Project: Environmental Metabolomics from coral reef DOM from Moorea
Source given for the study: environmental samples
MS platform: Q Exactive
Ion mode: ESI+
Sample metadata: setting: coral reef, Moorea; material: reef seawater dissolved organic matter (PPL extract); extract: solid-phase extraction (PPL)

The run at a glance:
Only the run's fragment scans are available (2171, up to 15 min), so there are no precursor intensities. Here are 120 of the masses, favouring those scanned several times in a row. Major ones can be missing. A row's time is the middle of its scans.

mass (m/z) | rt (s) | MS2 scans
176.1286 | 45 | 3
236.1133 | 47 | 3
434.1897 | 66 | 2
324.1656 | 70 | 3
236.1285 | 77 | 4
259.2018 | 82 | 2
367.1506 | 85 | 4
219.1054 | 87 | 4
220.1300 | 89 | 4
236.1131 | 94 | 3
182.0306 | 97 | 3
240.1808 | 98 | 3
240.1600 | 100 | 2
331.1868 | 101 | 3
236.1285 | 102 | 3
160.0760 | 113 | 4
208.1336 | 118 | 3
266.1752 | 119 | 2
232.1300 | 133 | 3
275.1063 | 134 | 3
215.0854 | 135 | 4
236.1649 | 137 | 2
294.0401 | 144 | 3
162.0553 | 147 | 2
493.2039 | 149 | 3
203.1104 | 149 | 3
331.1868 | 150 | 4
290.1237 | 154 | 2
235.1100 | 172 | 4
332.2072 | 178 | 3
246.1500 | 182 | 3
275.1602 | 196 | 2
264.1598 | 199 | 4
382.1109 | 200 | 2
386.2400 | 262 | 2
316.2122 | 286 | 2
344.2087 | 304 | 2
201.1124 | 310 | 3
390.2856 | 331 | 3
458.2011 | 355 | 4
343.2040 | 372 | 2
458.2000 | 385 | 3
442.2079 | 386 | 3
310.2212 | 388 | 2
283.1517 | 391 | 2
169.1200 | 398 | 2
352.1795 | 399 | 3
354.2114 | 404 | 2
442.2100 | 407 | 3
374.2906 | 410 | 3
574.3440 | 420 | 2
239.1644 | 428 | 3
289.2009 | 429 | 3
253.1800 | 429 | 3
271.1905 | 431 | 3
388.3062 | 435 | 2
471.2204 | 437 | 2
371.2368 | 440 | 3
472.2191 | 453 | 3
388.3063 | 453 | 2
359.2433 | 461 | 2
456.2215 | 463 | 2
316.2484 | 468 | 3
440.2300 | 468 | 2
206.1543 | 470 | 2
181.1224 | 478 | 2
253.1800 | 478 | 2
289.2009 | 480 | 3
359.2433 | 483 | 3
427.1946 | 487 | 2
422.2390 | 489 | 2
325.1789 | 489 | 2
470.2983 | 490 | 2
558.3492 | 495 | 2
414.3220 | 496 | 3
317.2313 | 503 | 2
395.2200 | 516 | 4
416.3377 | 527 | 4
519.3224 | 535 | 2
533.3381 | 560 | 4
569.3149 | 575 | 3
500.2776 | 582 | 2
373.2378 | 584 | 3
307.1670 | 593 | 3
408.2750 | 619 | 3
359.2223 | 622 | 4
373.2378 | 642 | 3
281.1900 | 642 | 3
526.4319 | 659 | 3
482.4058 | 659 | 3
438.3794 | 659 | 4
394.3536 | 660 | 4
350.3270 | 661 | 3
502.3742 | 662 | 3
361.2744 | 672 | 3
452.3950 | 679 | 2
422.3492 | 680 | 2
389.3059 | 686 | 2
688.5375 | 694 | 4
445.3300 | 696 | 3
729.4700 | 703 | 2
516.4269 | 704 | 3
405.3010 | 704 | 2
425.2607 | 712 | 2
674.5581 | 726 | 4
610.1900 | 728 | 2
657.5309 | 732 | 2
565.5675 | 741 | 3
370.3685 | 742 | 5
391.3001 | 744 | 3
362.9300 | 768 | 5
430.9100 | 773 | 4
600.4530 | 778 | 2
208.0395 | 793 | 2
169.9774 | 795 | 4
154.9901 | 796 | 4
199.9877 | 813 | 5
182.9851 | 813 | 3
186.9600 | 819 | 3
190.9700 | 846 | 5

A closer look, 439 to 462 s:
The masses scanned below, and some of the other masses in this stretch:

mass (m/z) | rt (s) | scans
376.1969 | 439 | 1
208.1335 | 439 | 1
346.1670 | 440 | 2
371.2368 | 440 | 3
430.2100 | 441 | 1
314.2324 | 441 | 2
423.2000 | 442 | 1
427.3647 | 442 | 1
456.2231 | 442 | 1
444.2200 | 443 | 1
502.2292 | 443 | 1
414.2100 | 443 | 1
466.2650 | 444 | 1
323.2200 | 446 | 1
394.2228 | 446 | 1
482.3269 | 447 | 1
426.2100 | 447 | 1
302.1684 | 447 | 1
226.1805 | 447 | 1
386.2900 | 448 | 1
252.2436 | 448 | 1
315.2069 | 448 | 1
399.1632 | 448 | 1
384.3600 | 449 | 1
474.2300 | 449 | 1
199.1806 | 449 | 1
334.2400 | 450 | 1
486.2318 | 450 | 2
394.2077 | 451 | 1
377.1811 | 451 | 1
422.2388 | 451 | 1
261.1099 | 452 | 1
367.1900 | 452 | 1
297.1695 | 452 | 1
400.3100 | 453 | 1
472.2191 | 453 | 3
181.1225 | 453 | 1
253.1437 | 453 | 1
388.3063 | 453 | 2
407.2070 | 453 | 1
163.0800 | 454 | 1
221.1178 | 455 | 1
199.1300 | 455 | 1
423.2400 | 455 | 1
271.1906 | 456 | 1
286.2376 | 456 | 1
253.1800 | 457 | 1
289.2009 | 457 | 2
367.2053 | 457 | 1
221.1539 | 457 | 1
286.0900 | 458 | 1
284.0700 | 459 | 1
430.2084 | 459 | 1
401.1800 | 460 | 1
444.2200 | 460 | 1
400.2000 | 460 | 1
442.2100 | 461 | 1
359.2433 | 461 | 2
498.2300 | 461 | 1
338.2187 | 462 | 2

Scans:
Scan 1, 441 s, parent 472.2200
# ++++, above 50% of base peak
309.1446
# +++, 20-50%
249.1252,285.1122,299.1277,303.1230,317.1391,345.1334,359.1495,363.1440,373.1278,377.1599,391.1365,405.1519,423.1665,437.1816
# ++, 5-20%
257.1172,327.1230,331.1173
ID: Ion formula probably C22H34NO10+. This scan alone may not settle the call.

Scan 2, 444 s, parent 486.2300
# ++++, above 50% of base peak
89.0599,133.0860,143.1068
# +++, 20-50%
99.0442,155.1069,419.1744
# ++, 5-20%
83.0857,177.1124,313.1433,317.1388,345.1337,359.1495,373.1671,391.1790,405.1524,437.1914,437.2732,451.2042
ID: Fragments with one fitting formula: 155.1069 C9H15O2+, 143.1068 C8H15O2+, 133.0860 C6H13O3+, 99.0442 C5H7O2+, 89.0599 C4H9O2+, 83.0857 C6H11+. Often a marker: 133.0860 (polyethylene glycol unit), 89.0599 (polyethylene glycol unit); isomers are possible.

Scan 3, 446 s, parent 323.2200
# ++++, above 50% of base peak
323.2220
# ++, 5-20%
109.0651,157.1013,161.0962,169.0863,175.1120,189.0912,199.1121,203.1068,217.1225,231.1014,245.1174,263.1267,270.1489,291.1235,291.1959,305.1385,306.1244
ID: Fragments with one fitting formula: 109.0651 C7H9O+.

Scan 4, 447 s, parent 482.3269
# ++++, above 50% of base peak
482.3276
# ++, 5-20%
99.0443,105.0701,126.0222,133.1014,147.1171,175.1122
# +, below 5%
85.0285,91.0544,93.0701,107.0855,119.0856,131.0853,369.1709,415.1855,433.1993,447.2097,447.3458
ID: Fragments with one fitting formula: 147.1171 C11H15+, 133.1014 C10H13+, 131.0853 C10H11+, 119.0856 C9H11+, 107.0855 C8H11+, 105.0701 C8H9+, 99.0443 C5H7O2+, 93.0701 C7H9+, 91.0544 C7H7+, 85.0285 C4H5O2+. Often a marker: 91.0544 (benzyl or tropylium); isomers are possible.

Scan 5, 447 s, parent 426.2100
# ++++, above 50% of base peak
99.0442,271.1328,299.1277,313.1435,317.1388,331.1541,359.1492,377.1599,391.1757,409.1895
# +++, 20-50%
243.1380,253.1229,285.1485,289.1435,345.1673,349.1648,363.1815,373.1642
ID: Fragments with one fitting formula: 99.0442 C5H7O2+.

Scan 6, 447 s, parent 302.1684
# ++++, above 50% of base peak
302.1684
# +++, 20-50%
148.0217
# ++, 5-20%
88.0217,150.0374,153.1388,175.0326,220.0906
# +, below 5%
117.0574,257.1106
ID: Tentative formulas, best first: C17H24N3S+, score 0.80. The first would be C17H23N3S as [M+H]+. If C17H24N3S+: fragment formulas: 257.1106 C15H17N2S+, 220.0906 C11H14N3S+, 175.0326 C9H7N2S+, 153.1388 C9H17N2+, 150.0374 C8H8NS+, 148.0217 C8H6NS+, 88.0217 C3H6NS+.

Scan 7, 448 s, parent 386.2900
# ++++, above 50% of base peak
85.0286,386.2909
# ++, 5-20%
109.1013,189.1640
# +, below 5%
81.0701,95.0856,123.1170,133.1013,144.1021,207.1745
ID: Lipid: CAR 14:1;O (C21H39NO5, [M+H]+). The places of the oxygens and of any double bond are not determined.
Annotated peaks: 81.0701: C6H9+ | 85.0286: C4H5O2+ | 95.0856: C7H11+ | 109.1013: C8H13+ | 123.1170: C9H15+ | 133.1013: C10H13+ | 144.1021: C7H14NO2+ | 189.1640: C14H21+ | 207.1745: C14H23O+ | 386.2909: precursor

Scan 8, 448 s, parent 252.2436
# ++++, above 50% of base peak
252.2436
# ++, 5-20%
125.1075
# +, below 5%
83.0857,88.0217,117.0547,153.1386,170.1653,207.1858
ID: [M+H]+ of C15H29N3; best candidate, uncertain: 2,3-dicyclohexyl-1,1-dimethylguanidine, CN(C)C(=NC1CCCCC1)NC1CCCCC1. (p = 0.50). Likely class: Organonitrogen compounds.
Ranked candidates for C15H29N3 [M+H]+: 2,3-dicyclohexyl-1,1-dimethylguanidine, CN(C)C(=NC1CCCCC1)NC1CCCCC1 (50%) | none of these (50%)
Annotated peaks: 83.0857: C6H11+ | 125.1075: C7H13N2+ | 153.1386: C9H17N2+ | 170.1653: C9H20N3+ | 207.1858: C13H23N2+ | 252.2436: precursor

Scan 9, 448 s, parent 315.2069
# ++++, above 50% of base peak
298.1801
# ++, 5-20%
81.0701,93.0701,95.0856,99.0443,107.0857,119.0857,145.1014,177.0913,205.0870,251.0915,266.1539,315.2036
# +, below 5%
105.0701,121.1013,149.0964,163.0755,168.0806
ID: Ion C19H27N2O2+; neutral C19H26N2O2, RDBE 8; structure open.
Annotated peaks: 81.0701: C6H9+ | 93.0701: C7H9+ | 95.0856: C7H11+ | 99.0443: C5H7O2+ | 105.0701: C8H9+ | 107.0857: C8H11+ | 119.0857: C9H11+ | 121.1013: C9H13+ | 145.1014: C11H13+ | 149.0964: C10H13O+ | 163.0755: C10H11O2+ | 168.0806: C12H10N+ | 177.0913: C11H13O2+ | 266.1539: C18H20NO+ | 298.1801: C19H24NO2+ | 315.2036: precursor

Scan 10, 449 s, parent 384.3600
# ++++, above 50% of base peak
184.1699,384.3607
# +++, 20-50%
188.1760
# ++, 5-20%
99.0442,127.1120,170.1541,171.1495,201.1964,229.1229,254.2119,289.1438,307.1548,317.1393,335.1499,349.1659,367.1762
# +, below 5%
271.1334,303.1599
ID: Fragments with one fitting formula: 171.1495 C9H19N2O+, 170.1541 C10H20NO+, 127.1120 C8H15O+, 99.0442 C5H7O2+.

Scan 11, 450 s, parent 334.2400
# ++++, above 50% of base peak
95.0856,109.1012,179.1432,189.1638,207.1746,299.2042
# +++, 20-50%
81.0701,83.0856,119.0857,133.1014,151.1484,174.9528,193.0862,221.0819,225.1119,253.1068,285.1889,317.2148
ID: Ion formula probably C17H36NO3S+. This scan alone may not settle the call. (p = 0.65).
Annotated peaks: 81.0701: C6H9+ | 83.0856: C6H11+ | 95.0856: C7H11+ | 109.1012: C8H13+ | 119.0857: C9H11+ | 133.1014: C10H13+ | 151.1484: C11H19+ | 179.1432: C12H19O+ | 189.1638: C14H21+ | 207.1746: C14H23O+ | 285.1889: C16H29O2S+ | 299.2042: C17H31O2S+ | 317.2148: C17H33O3S+

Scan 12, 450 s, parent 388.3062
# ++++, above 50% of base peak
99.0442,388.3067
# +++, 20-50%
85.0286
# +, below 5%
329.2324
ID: The ion is C21H42NO5+. (p = 0.99).
Annotated peaks: 85.0286: C4H5O2+ | 99.0442: C5H7O2+ | 329.2324: C18H33O5+ | 388.3067: precursor

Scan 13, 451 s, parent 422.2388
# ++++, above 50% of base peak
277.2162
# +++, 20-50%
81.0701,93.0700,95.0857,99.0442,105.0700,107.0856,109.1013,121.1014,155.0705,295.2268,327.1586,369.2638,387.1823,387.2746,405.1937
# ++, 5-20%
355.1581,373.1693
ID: Ion formula probably C19H36NO9+.
Annotated peaks: 81.0701: C6H9+ | 93.0700: C7H9+ | 95.0857: C7H11+ | 99.0442: C5H7O2+ | 105.0700: C8H9+ | 107.0856: C8H11+ | 109.1013: C8H13+ | 121.1014: C9H13+ | 155.0705: C8H11O3+ | 277.2162: C18H29O2+ | 295.2268: C18H31O3+

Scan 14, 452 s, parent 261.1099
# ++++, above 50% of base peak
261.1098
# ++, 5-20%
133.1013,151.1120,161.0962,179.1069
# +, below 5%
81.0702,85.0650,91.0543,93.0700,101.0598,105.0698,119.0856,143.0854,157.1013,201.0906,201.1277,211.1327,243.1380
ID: Likely formula C13H18O4 ([M+Na]+, ion C13H18NaO4+). (p = 0.89).
Annotated peaks: 81.0702: C6H9+ | 85.0650: C5H9O+ | 91.0543: C7H7+ | 93.0700: C7H9+ | 101.0598: C5H9O2+ | 105.0698: C8H9+ | 119.0856: C9H11+ | 133.1013: C10H13+ | 143.0854: C11H11+ | 151.1120: C10H15O+ | 157.1013: C12H13+ | 161.0962: C11H13O+ | 179.1069: C11H15O2+ | 201.0906: C13H13O2+ | 261.1098: precursor

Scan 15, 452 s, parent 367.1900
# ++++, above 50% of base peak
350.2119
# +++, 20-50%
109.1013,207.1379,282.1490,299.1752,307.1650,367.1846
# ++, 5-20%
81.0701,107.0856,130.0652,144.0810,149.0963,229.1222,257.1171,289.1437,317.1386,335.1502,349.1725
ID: Mass differences fit C6H6 to 289.1437. Fragments with one fitting formula: 149.0963 C10H13O+, 144.0810 C10H10N+, 130.0652 C9H8N+, 109.1013 C8H13+, 107.0856 C8H11+, 81.0701 C6H9+.

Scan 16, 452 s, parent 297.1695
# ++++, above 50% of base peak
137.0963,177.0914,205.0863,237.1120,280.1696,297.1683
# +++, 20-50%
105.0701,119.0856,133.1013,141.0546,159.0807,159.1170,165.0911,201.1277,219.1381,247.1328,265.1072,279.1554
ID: The ion is C16H25O5+. (p = 1.00).
Annotated peaks: 105.0701: C8H9+ | 119.0856: C9H11+ | 133.1013: C10H13+ | 137.0963: C9H13O+ | 141.0546: C7H9O3+ | 159.0807: C11H11O+ | 159.1170: C12H15+ | 165.0911: C10H13O2+ | 177.0914: C11H13O2+ | 201.1277: C14H17O+ | 219.1381: C14H19O2+ | 237.1120: C13H17O4+ | 247.1328: C15H19O3+ | 297.1683: precursor

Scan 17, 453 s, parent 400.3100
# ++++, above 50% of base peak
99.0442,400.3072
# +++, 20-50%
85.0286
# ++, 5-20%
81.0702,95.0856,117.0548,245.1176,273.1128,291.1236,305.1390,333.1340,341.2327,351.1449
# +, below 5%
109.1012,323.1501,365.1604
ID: Fragments with one fitting formula: 117.0548 C5H9O3+, 99.0442 C5H7O2+, 95.0856 C7H11+, 85.0286 C4H5O2+, 81.0702 C6H9+.

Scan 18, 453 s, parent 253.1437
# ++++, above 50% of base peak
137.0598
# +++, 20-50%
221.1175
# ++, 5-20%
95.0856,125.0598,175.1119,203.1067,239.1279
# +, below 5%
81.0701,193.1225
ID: Likely formula C14H20O4 ([M+H]+, ion C14H21O4+). (p = 0.72).
Annotated peaks: 81.0701: C6H9+ | 95.0856: C7H11+ | 125.0598: C7H9O2+ | 137.0598: C8H9O2+ | 175.1119: C12H15O+ | 193.1225: C12H17O2+ | 203.1067: C13H15O2+ | 221.1175: C13H17O3+ | 239.1279: C13H19O4+

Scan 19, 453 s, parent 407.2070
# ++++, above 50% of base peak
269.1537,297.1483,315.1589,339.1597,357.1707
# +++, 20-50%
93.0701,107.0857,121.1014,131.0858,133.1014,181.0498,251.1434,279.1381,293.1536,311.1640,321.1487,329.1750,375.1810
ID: Likely formula C22H30O7 ([M+H]+, ion C22H31O7+). (p = 0.96).
Annotated peaks: 93.0701: C7H9+ | 107.0857: C8H11+ | 121.1014: C9H13+ | 131.0858: C10H11+ | 133.1014: C10H13+ | 181.0498: C9H9O4+ | 269.1537: C18H21O2+ | 279.1381: C19H19O2+ | 293.1536: C20H21O2+ | 297.1483: C19H21O3+ | 311.1640: C20H23O3+ | 315.1589: C19H23O4+ | 321.1487: C21H21O3+ | 329.1750: C20H25O4+ | 339.1597: C21H23O4+ | 357.1707: C21H25O5+ | 375.1810: C21H27O6+

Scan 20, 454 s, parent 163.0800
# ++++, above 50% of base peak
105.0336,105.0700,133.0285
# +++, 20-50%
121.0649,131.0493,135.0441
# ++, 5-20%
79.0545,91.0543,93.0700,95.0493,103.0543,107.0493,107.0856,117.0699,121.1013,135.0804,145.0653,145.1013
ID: Unknown.

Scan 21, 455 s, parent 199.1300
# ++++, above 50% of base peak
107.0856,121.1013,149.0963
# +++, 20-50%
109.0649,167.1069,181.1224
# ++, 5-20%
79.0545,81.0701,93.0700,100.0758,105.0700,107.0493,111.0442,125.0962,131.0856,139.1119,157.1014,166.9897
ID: Fragments with one fitting formula: 125.0962 C8H13O+.

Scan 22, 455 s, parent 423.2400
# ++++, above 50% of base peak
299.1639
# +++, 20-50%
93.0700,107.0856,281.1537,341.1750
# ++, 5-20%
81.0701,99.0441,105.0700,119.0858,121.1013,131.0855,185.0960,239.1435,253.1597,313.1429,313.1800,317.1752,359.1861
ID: Tentative formulas, best first: C24H31N4O3+, score 0.58. The first would be C24H30N4O3 as [M+H]+. If C24H31N4O3+: assigned product ions: 359.1861 C22H23N4O+, 317.1752 C20H21N4+, 313.1800 C20H25O3+, 299.1639 C19H23O3+, 281.1537 C19H21O2+, 253.1597 C18H21O+, 239.1435 C17H19O+, 185.0960 C13H13O+, 131.0855 C10H11+, 121.1013 C9H13+, 119.0858 C9H11+, 107.0856 C8H11+, 105.0700 C8H9+, 99.0441 C5H7O2+, 93.0700 C7H9+, 81.0701 C6H9+.

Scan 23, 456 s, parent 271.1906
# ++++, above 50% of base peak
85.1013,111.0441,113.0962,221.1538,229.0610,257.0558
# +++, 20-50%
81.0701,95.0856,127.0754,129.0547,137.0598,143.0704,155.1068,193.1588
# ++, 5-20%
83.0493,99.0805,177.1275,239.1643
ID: Likely formula C15H26O4 ([M+H]+, ion C15H27O4+). (p = 0.86).
Annotated peaks: 81.0701: C6H9+ | 83.0493: C5H7O+ | 85.1013: C6H13+ | 95.0856: C7H11+ | 99.0805: C6H11O+ | 111.0441: C6H7O2+ | 113.0962: C7H13O+ | 127.0754: C7H11O2+ | 129.0547: C6H9O3+ | 137.0598: C8H9O2+ | 143.0704: C7H11O3+ | 155.1068: C9H15O2+ | 177.1275: C12H17O+ | 193.1588: C13H21O+ | 221.1538: C14H21O2+ | 239.1643: C14H23O3+

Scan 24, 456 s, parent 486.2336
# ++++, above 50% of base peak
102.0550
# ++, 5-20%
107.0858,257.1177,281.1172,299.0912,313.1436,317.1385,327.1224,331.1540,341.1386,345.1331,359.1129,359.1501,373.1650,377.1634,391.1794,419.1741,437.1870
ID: The ion is C23H36NO10+. (p = 1.00).
Annotated peaks: 107.0858: C8H11+ | 257.1177: C16H17O3+ | 341.1386: C20H21O5+ | 359.1501: C20H23O6+ | 373.1650: C21H25O6+

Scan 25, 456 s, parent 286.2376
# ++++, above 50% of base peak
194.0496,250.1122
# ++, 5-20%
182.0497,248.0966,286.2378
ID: Ion formula probably C16H32NO3+. This scan alone may not settle the call. Some main peaks are unassigned, so the spectrum may be mixed.

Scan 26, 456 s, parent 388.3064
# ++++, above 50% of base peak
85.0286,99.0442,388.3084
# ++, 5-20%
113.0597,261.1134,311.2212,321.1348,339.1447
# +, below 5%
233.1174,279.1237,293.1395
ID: Lipid: CAR 14:0;O (C21H41NO5, [M+H]+).
Annotated peaks: 85.0286: C4H5O2+ | 99.0442: C5H7O2+ | 113.0597: C6H9O2+ | 311.2212: C18H31O4+ | 388.3084: precursor

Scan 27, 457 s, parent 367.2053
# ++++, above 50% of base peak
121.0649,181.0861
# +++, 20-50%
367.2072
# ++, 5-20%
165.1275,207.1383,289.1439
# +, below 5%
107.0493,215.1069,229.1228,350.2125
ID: Likely formula C19H30N2O3S ([M+H]+, ion C19H31N2O3S+). This scan alone may not settle the call. (p = 0.76).
Ranked candidates for C19H30N2O3S [M+H]+: O=C(CSCCO)NCCCOc1cccc(CN2CCCCC2)c1 (13%) | COc1ccc(CN(C(=S)NC(C)C)C2CCCC2)c(OC)c1OC (5%) | none of these (82%)
Annotated peaks: 107.0493: C7H7O+ | 121.0649: C8H9O+ | 165.1275: C11H17O+ | 181.0861: C10H13O3+ | 207.1383: C13H19O2+ | 215.1069: C14H15O2+ | 229.1228: C15H17O2+ | 367.2072: precursor

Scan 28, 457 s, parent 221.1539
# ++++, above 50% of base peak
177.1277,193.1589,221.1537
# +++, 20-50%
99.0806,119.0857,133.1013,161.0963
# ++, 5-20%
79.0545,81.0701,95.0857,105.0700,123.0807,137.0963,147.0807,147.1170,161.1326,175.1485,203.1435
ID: The ion is C14H21O2+. (p = 1.00).
Annotated peaks: 79.0545: C6H7+ | 81.0701: C6H9+ | 95.0857: C7H11+ | 99.0806: C6H11O+ | 105.0700: C8H9+ | 119.0857: C9H11+ | 123.0807: C8H11O+ | 133.1013: C10H13+ | 137.0963: C9H13O+ | 147.0807: C10H11O+ | 147.1170: C11H15+ | 161.0963: C11H13O+ | 161.1326: C12H17+ | 175.1485: C13H19+ | 177.1277: C12H17O+ | 193.1589: C13H21O+ | 203.1435: C14H19O+ | 221.1537: precursor

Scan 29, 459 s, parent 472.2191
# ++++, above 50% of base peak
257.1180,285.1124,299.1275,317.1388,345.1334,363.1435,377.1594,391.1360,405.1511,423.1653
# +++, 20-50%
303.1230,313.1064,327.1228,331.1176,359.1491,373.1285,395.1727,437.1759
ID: Likely formula C22H30O10 ([M+NH4]+, ion C22H34NO10+). (p = 0.91).
Annotated peaks: 257.1180: C16H17O3+ | 327.1228: C19H19O5+ | 345.1334: C19H21O6+ | 359.1491: C20H23O6+ | 363.1435: C19H23O7+ | 373.1285: C20H21O7+ | 377.1594: C20H25O7+ | 423.1653: C21H27O9+

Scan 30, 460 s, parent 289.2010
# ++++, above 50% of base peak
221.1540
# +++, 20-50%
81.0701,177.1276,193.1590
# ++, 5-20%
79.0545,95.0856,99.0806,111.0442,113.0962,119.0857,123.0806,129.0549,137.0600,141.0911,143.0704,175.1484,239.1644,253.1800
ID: Likely formula C15H28O5 ([M+H]+, ion C15H29O5+). (p = 0.99).
Annotated peaks: 79.0545: C6H7+ | 81.0701: C6H9+ | 95.0856: C7H11+ | 99.0806: C6H11O+ | 111.0442: C6H7O2+ | 113.0962: C7H13O+ | 119.0857: C9H11+ | 123.0806: C8H11O+ | 129.0549: C6H9O3+ | 137.0600: C8H9O2+ | 141.0911: C8H13O2+ | 143.0704: C7H11O3+ | 175.1484: C13H19+ | 177.1276: C12H17O+ | 193.1590: C13H21O+ | 221.1540: C14H21O2+ | 239.1644: C14H23O3+ | 253.1800: C15H25O3+

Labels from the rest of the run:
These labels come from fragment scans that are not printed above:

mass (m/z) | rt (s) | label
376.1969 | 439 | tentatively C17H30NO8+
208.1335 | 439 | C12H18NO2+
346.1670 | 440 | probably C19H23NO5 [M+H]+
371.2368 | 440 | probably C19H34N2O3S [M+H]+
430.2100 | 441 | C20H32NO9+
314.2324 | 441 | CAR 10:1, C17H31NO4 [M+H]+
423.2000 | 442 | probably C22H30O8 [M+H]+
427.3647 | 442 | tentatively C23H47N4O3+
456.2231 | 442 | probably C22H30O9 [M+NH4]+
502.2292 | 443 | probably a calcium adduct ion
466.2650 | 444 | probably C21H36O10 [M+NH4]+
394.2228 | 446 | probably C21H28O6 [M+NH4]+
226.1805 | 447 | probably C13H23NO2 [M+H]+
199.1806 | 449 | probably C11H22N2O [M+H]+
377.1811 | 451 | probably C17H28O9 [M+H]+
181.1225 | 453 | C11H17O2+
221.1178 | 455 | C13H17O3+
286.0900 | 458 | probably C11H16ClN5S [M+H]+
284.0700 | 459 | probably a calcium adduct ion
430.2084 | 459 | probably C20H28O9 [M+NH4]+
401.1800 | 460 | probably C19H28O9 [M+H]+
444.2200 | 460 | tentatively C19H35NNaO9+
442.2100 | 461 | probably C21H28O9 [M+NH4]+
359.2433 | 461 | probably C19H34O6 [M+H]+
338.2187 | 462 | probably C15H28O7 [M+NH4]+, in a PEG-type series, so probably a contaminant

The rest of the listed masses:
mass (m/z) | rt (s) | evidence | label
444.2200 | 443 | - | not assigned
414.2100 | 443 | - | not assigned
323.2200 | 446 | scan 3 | not assigned
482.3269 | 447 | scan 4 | not assigned
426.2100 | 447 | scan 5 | not assigned
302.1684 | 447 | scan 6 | not assigned
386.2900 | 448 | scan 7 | CAR 14:1;O, C21H39NO5 [M+H]+
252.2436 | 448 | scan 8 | tentatively 2,3-dicyclohexyl-1,1-dimethylguanidine, C15H29N3 [M+H]+, usually a lab contaminant
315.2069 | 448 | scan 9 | C19H27N2O2+
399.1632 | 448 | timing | probably [M+Na]+ of the molecule that gives 377.1811 (C17H28O9)
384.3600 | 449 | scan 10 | not assigned
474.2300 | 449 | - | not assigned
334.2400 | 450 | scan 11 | tentatively C17H36NO3S+
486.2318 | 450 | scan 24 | C23H36NO10+
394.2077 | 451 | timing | probably [M+NH4]+ of the molecule that gives 377.1811 (C17H28O9)
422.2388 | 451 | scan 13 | tentatively C19H36NO9+
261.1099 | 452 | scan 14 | probably C13H18O4 [M+Na]+
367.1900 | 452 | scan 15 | not assigned
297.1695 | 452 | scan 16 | C16H25O5+
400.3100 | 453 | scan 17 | not assigned
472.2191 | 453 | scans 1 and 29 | probably C22H30O10 [M+NH4]+
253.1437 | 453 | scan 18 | probably C14H20O4 [M+H]+
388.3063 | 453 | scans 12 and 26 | CAR 14:0;O, C21H41NO5 [M+H]+
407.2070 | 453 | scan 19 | probably C22H30O7 [M+H]+
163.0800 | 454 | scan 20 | not assigned
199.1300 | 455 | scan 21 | not assigned
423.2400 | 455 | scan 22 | not assigned
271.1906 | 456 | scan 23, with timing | probably [M+H-H2O]+ of the molecule that gives 289.2009 (C15H28O5)
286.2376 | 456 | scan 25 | tentatively C16H32NO3+ (the spectrum may be mixed)
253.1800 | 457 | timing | probably [M+H-2H2O]+ of the molecule that gives 289.2009 (C15H28O5)
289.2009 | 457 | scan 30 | probably C15H28O5 [M+H]+
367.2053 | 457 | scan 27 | probably C19H30N2O3S [M+H]+
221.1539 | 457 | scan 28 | C14H21O2+
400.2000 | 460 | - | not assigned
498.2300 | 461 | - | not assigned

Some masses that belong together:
- At 451 s, 3 masses probably come from one molecule, C17H28O9: 377.1811 [M+H]+, 399.1632 [M+Na]+ and 394.2077 [M+NH4]+.
- At 457 s, 3 masses probably come from one molecule, C15H28O5: 289.2009 [M+H]+, 271.1906 [M+H-H2O]+ and 253.1800 [M+H-2H2O]+.